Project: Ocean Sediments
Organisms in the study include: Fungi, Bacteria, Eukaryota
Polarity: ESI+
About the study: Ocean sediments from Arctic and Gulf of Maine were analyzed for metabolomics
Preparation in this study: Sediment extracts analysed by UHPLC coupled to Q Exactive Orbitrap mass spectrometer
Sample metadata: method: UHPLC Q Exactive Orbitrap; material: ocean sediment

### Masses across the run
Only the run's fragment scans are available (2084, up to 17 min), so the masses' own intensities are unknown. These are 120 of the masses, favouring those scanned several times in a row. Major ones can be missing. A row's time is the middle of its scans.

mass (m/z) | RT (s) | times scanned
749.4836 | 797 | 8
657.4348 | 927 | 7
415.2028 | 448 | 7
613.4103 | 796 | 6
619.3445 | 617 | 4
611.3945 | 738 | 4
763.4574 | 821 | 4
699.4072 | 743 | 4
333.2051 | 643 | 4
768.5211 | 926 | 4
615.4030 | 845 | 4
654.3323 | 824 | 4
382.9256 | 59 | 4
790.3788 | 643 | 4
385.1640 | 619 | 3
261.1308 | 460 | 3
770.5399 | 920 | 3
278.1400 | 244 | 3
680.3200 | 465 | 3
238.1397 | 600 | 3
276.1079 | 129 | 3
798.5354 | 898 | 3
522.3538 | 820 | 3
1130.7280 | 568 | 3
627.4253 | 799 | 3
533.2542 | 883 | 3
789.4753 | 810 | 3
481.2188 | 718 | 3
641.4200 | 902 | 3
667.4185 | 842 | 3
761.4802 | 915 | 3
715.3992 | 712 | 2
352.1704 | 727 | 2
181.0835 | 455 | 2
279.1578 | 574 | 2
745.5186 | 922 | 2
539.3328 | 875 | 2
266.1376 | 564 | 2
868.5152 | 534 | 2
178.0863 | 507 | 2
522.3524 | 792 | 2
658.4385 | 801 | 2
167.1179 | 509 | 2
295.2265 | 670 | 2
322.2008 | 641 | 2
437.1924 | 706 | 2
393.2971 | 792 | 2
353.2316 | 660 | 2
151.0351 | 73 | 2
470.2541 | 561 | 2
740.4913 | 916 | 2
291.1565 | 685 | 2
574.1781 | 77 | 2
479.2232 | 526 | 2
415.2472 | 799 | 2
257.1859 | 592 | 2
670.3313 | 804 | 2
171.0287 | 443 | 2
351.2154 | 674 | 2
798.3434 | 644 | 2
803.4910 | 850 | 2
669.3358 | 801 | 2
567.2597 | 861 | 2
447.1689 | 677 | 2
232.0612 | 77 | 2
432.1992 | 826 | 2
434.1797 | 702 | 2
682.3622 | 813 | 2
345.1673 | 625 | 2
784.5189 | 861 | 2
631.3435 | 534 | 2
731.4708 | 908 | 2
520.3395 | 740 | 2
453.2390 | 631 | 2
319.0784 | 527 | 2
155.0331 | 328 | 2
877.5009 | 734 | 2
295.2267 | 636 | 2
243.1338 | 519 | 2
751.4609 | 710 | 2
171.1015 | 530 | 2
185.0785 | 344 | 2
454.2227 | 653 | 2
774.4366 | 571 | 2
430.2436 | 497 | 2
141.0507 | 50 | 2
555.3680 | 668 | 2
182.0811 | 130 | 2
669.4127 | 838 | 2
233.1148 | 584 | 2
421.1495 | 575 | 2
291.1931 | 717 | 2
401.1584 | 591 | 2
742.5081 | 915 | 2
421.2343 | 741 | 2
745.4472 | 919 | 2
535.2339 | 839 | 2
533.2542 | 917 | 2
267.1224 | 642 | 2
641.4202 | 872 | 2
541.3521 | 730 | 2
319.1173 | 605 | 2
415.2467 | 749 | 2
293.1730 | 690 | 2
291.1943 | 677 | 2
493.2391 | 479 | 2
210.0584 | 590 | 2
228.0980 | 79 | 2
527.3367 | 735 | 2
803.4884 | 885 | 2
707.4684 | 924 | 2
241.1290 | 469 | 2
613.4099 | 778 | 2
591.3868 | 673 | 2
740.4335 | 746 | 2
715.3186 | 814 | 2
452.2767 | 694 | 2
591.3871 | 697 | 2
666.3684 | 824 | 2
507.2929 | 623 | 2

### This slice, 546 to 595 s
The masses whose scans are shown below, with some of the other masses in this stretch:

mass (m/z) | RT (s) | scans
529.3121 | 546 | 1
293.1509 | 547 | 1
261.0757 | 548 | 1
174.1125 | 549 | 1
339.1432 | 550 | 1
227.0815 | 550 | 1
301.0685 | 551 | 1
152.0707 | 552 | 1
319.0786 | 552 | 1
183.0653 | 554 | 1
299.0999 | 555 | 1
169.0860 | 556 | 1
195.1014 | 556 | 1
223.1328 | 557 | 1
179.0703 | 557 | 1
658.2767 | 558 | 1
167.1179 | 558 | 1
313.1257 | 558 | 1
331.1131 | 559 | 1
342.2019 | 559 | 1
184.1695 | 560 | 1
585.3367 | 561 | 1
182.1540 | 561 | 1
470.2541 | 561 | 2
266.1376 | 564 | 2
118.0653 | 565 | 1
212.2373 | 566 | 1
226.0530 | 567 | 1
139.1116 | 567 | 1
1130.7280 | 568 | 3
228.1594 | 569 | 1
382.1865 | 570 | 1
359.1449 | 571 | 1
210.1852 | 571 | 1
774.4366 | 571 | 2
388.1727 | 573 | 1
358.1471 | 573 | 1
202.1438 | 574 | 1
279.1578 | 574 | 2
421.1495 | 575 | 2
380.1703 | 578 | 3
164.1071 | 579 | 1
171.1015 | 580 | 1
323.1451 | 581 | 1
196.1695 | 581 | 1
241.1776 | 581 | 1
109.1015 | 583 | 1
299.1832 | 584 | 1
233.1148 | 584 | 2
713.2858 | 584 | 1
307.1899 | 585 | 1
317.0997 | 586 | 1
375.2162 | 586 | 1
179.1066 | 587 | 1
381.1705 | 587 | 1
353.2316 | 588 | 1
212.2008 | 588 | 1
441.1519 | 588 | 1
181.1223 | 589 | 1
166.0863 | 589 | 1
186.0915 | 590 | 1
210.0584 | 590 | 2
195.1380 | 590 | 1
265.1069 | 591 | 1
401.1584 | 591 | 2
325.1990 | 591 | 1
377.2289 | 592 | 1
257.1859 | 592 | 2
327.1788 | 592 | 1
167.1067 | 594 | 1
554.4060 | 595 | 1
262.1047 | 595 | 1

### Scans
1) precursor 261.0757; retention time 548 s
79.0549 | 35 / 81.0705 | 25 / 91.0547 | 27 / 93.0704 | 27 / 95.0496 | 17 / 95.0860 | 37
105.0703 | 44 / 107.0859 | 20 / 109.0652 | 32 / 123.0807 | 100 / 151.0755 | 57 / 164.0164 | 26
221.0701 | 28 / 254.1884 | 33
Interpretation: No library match. Ranked ion formulas (unconfirmed): C14H13O5+ 0.81. If right, neutral C14H12O5, [M+H]+. Assuming C14H13O5+: assigned ions: 109.0652 C7H9O+, 105.0703 C8H9+, 95.0496 C6H7O+, 93.0704 C7H9+, 91.0547 C7H7+, 81.0705 C6H9+, 79.0549 C6H7+.

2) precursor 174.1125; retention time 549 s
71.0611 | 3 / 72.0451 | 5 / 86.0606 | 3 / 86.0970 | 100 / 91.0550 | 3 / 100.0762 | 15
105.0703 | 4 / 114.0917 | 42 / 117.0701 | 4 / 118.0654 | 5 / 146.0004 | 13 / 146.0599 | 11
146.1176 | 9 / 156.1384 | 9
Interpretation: C8H16NO3+; most likely C8H15NO3 as [M+H]+. No structure assigned. (p = 0.90). Likely class: Carboxylic acids and derivatives.
Peak assignments:
- 72.0451: C3H6NO+
- 86.0970: C5H12N+
- 100.0762: C5H10NO+
- 114.0917: C6H12NO+
- 146.1176: C7H16NO2+
Possible structures for C8H15NO3 [M+H]+ (probability):
- N-Acetyl-allo-isoleucine, CCC(C)C(NC(C)=O)C(=O)O 7%
- N-acetyl-l-leucine, CC(=O)NC(CC(C)C)C(=O)O 5%
- something else 88%

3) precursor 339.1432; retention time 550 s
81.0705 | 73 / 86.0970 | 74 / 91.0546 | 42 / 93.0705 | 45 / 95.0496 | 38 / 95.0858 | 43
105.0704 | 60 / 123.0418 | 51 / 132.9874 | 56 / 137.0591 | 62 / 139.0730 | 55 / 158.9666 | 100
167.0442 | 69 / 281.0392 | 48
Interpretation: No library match. No confident formula. Low-mass fragments fit 105.0704 C8H9+, 95.0858 C7H11+, 95.0496 C6H7O+, 93.0705 C7H9+, 91.0546 C7H7+, 86.0970 C5H12N+, 81.0705 C6H9+. Commonly read as 91.0546 (benzyl or tropylium), 86.0970 (leucine or isoleucine immonium), though other structures fit.

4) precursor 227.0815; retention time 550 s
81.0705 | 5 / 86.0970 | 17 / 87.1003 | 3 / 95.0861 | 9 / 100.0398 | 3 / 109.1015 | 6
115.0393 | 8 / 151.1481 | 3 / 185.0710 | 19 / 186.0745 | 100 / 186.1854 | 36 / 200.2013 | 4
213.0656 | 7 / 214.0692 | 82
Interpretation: Tentative composition C13H11N2O2+. The call may need more than this one scan. Much of the strong signal is not assigned to this ion.

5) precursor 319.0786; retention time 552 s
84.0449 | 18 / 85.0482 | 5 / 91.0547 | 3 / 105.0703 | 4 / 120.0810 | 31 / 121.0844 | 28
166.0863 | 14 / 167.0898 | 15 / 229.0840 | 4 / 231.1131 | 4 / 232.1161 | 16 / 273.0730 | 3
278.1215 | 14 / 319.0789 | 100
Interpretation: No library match. No confident formula. Low-mass fragments fit 105.0703 C8H9+, 91.0547 C7H7+, 84.0449 C4H6NO+. Commonly read as 84.0449 (glutamate or glutamine fragment), though other structures fit.

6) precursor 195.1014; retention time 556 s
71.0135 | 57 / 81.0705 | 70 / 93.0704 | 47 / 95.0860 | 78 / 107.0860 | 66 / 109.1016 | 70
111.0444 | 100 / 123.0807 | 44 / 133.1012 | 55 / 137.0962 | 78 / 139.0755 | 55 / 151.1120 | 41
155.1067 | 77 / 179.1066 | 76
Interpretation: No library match. No confident formula. Losses from the precursor: CO2 to 151.1120, C3H2O3 to 109.1016. Low-mass fragments fit 155.1067 C9H15O2+, 151.1120 C10H15O+, 137.0962 C9H13O+, 133.1012 C10H13+, 123.0807 C8H11O+, 111.0444 C6H7O2+, 109.1016 C8H13+, 107.0860 C8H11+, 95.0860 C7H11+, 93.0704 C7H9+, 81.0705 C6H9+, 71.0135 C3H3O2+.

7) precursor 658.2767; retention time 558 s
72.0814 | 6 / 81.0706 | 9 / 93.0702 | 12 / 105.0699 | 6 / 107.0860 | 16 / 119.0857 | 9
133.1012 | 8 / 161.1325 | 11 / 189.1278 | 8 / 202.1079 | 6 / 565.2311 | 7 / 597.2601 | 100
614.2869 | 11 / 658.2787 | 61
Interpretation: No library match. Ranked ion formulas (unconfirmed): C23H48NO20+ 0.38. Low-mass fragments fit 161.1325 C12H17+, 133.1012 C10H13+, 119.0857 C9H11+, 107.0860 C8H11+, 105.0699 C8H9+, 93.0702 C7H9+, 81.0706 C6H9+, 72.0814 C4H10N+.

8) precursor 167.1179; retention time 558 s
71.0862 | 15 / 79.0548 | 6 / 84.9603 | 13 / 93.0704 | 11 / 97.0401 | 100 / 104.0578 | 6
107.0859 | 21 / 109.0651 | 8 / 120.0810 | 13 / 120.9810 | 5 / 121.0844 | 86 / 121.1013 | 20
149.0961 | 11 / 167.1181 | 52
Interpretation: C9H15N2O+; most likely C9H14N2O as [M+H]+. No structure assigned. (p = 0.88).
Peak assignments:
- 71.0862: C5H11+
- 79.0548: C6H7+
- 93.0704: C7H9+
- 97.0401: C4H5N2O+
- 107.0859: C8H11+
- 109.0651: C7H9O+
- 120.0810: C8H10N+
- 167.1181: C9H15N2O+ (precursor)

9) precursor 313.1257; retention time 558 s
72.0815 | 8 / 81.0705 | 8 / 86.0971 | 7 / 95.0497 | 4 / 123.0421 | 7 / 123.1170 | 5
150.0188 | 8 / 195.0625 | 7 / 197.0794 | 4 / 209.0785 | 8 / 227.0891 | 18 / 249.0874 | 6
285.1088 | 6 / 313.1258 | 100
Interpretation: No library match. No confident formula. Low-mass fragments fit 123.1170 C9H15+, 95.0497 C6H7O+, 86.0971 C5H12N+, 81.0705 C6H9+. Commonly read as 86.0971 (leucine or isoleucine immonium), though other structures fit.

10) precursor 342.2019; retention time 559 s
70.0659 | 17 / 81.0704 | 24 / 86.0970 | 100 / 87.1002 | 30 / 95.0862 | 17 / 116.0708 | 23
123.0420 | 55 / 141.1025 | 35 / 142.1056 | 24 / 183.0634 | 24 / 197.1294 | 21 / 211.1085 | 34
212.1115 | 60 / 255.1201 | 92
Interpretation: Tentative composition C16H28N3O5+. The call may need more than this one scan. (p = 0.54).
Peak assignments:
- 70.0659: C4H8N+
- 81.0704: C6H9+
- 86.0970: C5H12N+
- 95.0862: C7H11+
- 116.0708: C5H10NO2+
- 141.1025: C7H13N2O+
- 183.0634: C7H9N3O3+•
- 197.1294: C10H17N2O2+
- 211.1085: C10H15N2O3+

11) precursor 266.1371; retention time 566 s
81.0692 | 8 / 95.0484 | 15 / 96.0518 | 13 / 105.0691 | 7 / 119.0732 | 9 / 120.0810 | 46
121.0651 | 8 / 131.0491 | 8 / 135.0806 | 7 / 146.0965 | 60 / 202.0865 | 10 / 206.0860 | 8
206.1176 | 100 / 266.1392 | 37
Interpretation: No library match. No confident formula. Losses from the precursor: C2H4O2 to 206.1176. Low-mass fragments fit 146.0965 C10H12N+, 135.0806 C9H11O+, 131.0491 C9H7O+, 121.0651 C8H9O+, 120.0810 C8H10N+. Commonly read as 120.0810 (phenylalanine immonium), though other structures fit.

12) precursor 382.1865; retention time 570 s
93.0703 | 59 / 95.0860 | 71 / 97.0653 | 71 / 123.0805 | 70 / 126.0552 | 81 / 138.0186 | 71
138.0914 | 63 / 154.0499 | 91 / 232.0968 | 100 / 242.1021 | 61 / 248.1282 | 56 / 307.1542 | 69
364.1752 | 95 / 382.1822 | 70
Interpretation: C19H28NO7+; most likely C19H27NO7 as [M+H]+. No structure assigned. (p = 0.76).
Peak assignments:
- 93.0703: C7H9+
- 95.0860: C7H11+
- 97.0653: C6H9O+
- 123.0805: C8H11O+
- 126.0552: C6H8NO2+
- 138.0186: C6H4NO3+
- 138.0914: C8H12NO+
- 154.0499: C7H8NO3+
- 232.0968: C13H14NO3+
- 242.1021: C11H16NO5+
- 248.1282: C14H18NO3+
- 307.1542: C17H23O5+
- 364.1752: C19H26NO6+

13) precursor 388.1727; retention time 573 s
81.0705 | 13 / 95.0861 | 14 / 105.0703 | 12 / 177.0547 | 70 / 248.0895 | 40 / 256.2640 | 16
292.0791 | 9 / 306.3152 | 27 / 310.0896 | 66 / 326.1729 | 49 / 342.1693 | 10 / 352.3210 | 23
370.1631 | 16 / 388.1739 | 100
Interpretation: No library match. No confident formula. Losses from the precursor: H2O to 370.1631, CH2O2 to 342.1693. Low-mass fragments fit 105.0703 C8H9+, 95.0861 C7H11+, 81.0705 C6H9+.

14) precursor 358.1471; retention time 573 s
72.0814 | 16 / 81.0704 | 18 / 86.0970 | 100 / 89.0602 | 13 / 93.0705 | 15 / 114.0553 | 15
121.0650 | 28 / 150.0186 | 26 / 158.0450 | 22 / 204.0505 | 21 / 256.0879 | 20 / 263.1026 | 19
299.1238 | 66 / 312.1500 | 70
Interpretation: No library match. No confident formula. Low-mass fragments fit 158.0450 C6H8NO4+, 150.0186 C7H4NO3+, 121.0650 C8H9O+, 114.0553 C5H8NO2+, 93.0705 C7H9+, 89.0602 C4H9O2+, 86.0970 C5H12N+, 81.0704 C6H9+, 72.0814 C4H10N+. Commonly read as 86.0970 (leucine or isoleucine immonium), though other structures fit.

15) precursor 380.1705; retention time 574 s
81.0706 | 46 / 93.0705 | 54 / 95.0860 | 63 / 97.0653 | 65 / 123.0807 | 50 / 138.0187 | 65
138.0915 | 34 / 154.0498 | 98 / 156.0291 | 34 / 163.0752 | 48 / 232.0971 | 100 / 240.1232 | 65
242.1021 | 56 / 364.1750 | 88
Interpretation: Composition C19H26NO7+; not identified further. (p = 0.99).
Peak assignments:
- 81.0706: C6H9+
- 93.0705: C7H9+
- 95.0860: C7H11+
- 97.0653: C6H9O+
- 123.0807: C8H11O+
- 138.0187: C6H4NO3+
- 138.0915: C8H12NO+
- 154.0498: C7H8NO3+
- 156.0291: C6H6NO4+
- 163.0752: C10H11O2+
- 232.0971: C13H14NO3+
- 240.1232: C12H18NO4+
- 242.1021: C11H16NO5+

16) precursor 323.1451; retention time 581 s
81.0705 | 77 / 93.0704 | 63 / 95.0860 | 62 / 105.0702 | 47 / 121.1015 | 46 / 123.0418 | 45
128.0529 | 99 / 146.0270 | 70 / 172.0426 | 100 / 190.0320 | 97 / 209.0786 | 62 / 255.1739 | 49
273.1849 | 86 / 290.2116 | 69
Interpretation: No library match. No confident formula. Low-mass fragments fit 121.1015 C9H13+, 105.0702 C8H9+, 95.0860 C7H11+, 93.0704 C7H9+, 81.0705 C6H9+.

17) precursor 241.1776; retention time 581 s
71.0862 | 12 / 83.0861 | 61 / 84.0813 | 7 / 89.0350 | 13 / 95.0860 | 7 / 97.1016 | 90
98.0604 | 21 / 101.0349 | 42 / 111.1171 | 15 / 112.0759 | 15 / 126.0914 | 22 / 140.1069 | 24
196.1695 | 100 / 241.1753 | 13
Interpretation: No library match. No confident formula. Low-mass fragments fit 71.0862 C5H11+.

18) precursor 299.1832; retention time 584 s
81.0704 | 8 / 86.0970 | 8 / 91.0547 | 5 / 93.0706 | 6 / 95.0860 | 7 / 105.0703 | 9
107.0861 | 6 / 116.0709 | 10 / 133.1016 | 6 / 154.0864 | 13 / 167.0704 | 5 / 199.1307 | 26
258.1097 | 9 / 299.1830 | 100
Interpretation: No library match. No confident formula. Low-mass fragments fit 133.1016 C10H13+, 107.0861 C8H11+, 105.0703 C8H9+, 95.0860 C7H11+, 93.0706 C7H9+, 91.0547 C7H7+, 86.0970 C5H12N+, 81.0704 C6H9+. Commonly read as 91.0547 (benzyl or tropylium), 86.0970 (leucine or isoleucine immonium), though other structures fit.

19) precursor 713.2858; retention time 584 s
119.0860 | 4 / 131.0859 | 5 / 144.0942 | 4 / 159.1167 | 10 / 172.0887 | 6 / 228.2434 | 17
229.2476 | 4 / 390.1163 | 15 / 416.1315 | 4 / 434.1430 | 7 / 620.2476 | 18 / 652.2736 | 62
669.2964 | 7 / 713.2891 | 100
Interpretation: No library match. No confident formula. Losses from the precursor: CO2 to 669.2964. Low-mass fragments fit 131.0859 C10H11+, 119.0860 C9H11+.

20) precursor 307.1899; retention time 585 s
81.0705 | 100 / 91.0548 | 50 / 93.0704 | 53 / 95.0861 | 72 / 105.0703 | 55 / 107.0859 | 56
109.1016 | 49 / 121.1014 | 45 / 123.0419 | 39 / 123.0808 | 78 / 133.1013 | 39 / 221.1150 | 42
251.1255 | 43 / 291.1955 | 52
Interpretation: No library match. No confident formula. Low-mass fragments fit 133.1013 C10H13+, 123.0808 C8H11O+, 121.1014 C9H13+, 109.1016 C8H13+, 107.0859 C8H11+, 105.0703 C8H9+, 95.0861 C7H11+, 93.0704 C7H9+, 91.0548 C7H7+, 81.0705 C6H9+. Commonly read as 91.0548 (benzyl or tropylium), though other structures fit.

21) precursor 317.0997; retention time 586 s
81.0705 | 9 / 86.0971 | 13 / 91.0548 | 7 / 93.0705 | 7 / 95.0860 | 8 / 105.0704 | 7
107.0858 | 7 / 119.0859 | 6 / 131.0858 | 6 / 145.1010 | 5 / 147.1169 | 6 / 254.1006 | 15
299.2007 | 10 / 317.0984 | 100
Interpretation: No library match. No confident formula. Low-mass fragments fit 147.1169 C11H15+, 131.0858 C10H11+, 119.0859 C9H11+, 107.0858 C8H11+, 105.0704 C8H9+, 95.0860 C7H11+, 93.0705 C7H9+, 91.0548 C7H7+, 86.0971 C5H12N+, 81.0705 C6H9+. Commonly read as 91.0548 (benzyl or tropylium), 86.0971 (leucine or isoleucine immonium), though other structures fit.

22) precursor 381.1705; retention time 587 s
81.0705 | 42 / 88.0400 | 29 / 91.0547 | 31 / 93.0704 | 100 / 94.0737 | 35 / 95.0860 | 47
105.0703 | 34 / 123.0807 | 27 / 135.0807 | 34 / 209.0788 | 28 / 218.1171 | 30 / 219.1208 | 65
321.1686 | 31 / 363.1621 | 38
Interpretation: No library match. No confident formula. Losses from the precursor: H2O to 363.1621. Low-mass fragments fit 135.0807 C9H11O+, 123.0807 C8H11O+, 105.0703 C8H9+, 95.0860 C7H11+, 93.0704 C7H9+, 91.0547 C7H7+, 88.0400 C3H6NO2+, 81.0705 C6H9+. Commonly read as 91.0547 (benzyl or tropylium), though other structures fit.

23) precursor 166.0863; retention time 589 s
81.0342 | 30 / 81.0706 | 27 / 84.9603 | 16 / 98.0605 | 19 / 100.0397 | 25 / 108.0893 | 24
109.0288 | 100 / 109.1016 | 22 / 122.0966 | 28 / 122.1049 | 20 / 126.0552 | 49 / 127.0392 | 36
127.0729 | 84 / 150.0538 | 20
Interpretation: Tentative composition C9H12NO2+. (p = 0.63).
Peak assignments:
- 81.0342: C5H5O+
- 81.0706: C6H9+
- 98.0605: C5H8NO+
- 100.0397: C4H6NO2+
- 109.0288: C6H5O2+
- 122.0966: C8H12N+
- 126.0552: C6H8NO2+

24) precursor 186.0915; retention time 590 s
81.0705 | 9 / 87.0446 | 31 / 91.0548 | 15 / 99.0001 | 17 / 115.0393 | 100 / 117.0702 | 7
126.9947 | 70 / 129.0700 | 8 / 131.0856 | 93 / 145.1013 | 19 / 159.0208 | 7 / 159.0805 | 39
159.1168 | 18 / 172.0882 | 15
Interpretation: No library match. No confident formula. Losses from the precursor: HCN to 159.0805. Low-mass fragments fit 159.0805 C11H11O+, 131.0856 C10H11+, 129.0700 C10H9+, 117.0702 C9H9+, 91.0548 C7H7+, 81.0705 C6H9+.

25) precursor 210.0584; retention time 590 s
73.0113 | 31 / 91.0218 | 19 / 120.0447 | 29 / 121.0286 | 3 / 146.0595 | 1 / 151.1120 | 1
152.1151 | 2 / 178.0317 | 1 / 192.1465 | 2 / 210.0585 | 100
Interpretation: [M+H]+ of Aerugine (C10H11NO2S); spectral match. OCC1CSC(c2ccccc2O)=N1.
Peak assignments:
- 73.0113: C3H5S+
- 91.0218: C3H7OS+
- 120.0447: C7H6NO+
- 121.0286: C7H5O2+
- 146.0595: C9H8NO+
- 178.0317: C9H8NOS+
- 210.0585: C10H12NO2S+ (precursor)

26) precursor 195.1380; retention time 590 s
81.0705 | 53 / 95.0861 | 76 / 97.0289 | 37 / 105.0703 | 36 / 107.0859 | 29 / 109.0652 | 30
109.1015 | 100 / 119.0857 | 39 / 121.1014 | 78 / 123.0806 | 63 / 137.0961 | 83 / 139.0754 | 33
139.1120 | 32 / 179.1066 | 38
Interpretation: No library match. No confident formula. Losses from the precursor: C4H8 to 139.0754. Low-mass fragments fit 139.1120 C9H15O+, 137.0961 C9H13O+, 123.0806 C8H11O+, 121.1014 C9H13+, 119.0857 C9H11+, 109.1015 C8H13+, 109.0652 C7H9O+, 107.0859 C8H11+, 105.0703 C8H9+, 97.0289 C5H5O2+, 95.0861 C7H11+, 81.0705 C6H9+.

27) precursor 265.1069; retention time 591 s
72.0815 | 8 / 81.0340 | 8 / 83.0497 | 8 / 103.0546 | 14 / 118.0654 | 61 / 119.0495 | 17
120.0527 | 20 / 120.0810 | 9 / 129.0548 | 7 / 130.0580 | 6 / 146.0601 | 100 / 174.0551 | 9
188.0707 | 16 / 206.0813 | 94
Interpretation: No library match. No confident formula. Losses from the precursor: C6H10O4 to 119.0495, C6H10O5 to 103.0546. Low-mass fragments fit 146.0601 C9H8NO+, 129.0548 C6H9O3+, 120.0810 C8H10N+, 118.0654 C8H8N+, 103.0546 C8H7+, 83.0497 C5H7O+, 81.0340 C5H5O+, 72.0815 C4H10N+.

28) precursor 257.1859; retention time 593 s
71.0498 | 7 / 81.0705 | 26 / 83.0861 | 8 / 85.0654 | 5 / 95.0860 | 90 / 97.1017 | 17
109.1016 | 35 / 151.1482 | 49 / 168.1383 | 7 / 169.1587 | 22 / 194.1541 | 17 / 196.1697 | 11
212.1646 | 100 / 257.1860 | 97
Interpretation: C13H25N2O3+; most likely C13H24N2O3 as [M+H]+. No structure assigned. (p = 0.96).
Peak assignments:
- 71.0498: C4H7O+
- 81.0705: C6H9+
- 83.0861: C6H11+
- 85.0654: C5H9O+
- 95.0860: C7H11+
- 97.1017: C7H13+
- 109.1016: C8H13+
- 151.1482: C11H19+
- 168.1383: C10H18NO+
- 169.1587: C11H21O+
- 194.1541: C12H20NO+
- 196.1697: C12H22NO+
- 212.1646: C12H22NO2+
- 257.1860: C13H25N2O3+ (precursor)

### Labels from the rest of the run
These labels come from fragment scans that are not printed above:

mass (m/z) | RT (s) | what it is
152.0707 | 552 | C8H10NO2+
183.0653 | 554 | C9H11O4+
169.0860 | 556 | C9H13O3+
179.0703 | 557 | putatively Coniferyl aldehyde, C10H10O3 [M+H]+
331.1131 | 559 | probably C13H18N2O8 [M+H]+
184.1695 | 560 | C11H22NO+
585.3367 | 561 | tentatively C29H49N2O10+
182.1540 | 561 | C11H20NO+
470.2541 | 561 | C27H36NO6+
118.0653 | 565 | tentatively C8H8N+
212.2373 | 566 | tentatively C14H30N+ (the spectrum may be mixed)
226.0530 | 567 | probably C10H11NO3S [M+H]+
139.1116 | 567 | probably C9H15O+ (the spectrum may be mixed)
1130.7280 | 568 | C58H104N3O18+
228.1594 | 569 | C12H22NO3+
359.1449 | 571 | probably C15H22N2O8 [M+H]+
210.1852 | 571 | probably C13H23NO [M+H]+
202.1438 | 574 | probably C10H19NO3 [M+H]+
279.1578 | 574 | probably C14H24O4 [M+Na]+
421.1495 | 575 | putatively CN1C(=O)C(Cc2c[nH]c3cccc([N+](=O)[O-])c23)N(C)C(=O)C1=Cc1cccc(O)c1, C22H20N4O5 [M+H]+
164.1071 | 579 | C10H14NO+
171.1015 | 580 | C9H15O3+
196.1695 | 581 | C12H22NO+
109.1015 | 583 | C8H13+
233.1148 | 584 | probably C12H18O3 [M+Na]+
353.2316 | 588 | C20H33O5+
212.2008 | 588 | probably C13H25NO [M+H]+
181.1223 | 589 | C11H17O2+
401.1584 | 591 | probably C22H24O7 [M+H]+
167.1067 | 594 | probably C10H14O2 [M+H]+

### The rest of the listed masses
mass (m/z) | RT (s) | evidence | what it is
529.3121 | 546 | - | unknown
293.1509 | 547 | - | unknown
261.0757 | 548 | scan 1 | unknown
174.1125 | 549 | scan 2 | probably C8H15NO3 [M+H]+
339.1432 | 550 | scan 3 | unknown
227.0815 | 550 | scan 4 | tentatively C13H11N2O2+ (the spectrum may be mixed)
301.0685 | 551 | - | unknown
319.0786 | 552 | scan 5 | unknown
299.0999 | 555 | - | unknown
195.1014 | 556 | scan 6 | unknown
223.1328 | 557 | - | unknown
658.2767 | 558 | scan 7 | unknown
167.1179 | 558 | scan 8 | probably C9H14N2O [M+H]+
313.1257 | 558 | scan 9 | unknown
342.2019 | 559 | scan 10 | tentatively C16H28N3O5+
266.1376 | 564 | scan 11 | unknown
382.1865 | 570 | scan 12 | probably C19H27NO7 [M+H]+
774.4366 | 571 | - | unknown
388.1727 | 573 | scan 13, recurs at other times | unknown (perhaps background, or a peak's tail)
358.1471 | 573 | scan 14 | unknown
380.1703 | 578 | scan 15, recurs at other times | C19H26NO7+ (perhaps background, or a peak's tail)
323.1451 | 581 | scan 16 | unknown
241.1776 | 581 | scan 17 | unknown
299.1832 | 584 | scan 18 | unknown
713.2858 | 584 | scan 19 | unknown
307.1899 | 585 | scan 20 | unknown
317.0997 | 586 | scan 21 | unknown
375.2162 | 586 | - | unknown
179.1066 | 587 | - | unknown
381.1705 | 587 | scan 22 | unknown
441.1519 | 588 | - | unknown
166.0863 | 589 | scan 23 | tentatively C9H12NO2+
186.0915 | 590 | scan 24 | unknown
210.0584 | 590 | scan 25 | putatively Aerugine, C10H11NO2S [M+H]+
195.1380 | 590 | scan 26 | unknown
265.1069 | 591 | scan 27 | unknown
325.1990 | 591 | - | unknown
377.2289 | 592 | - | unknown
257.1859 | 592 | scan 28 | probably C13H24N2O3 [M+H]+
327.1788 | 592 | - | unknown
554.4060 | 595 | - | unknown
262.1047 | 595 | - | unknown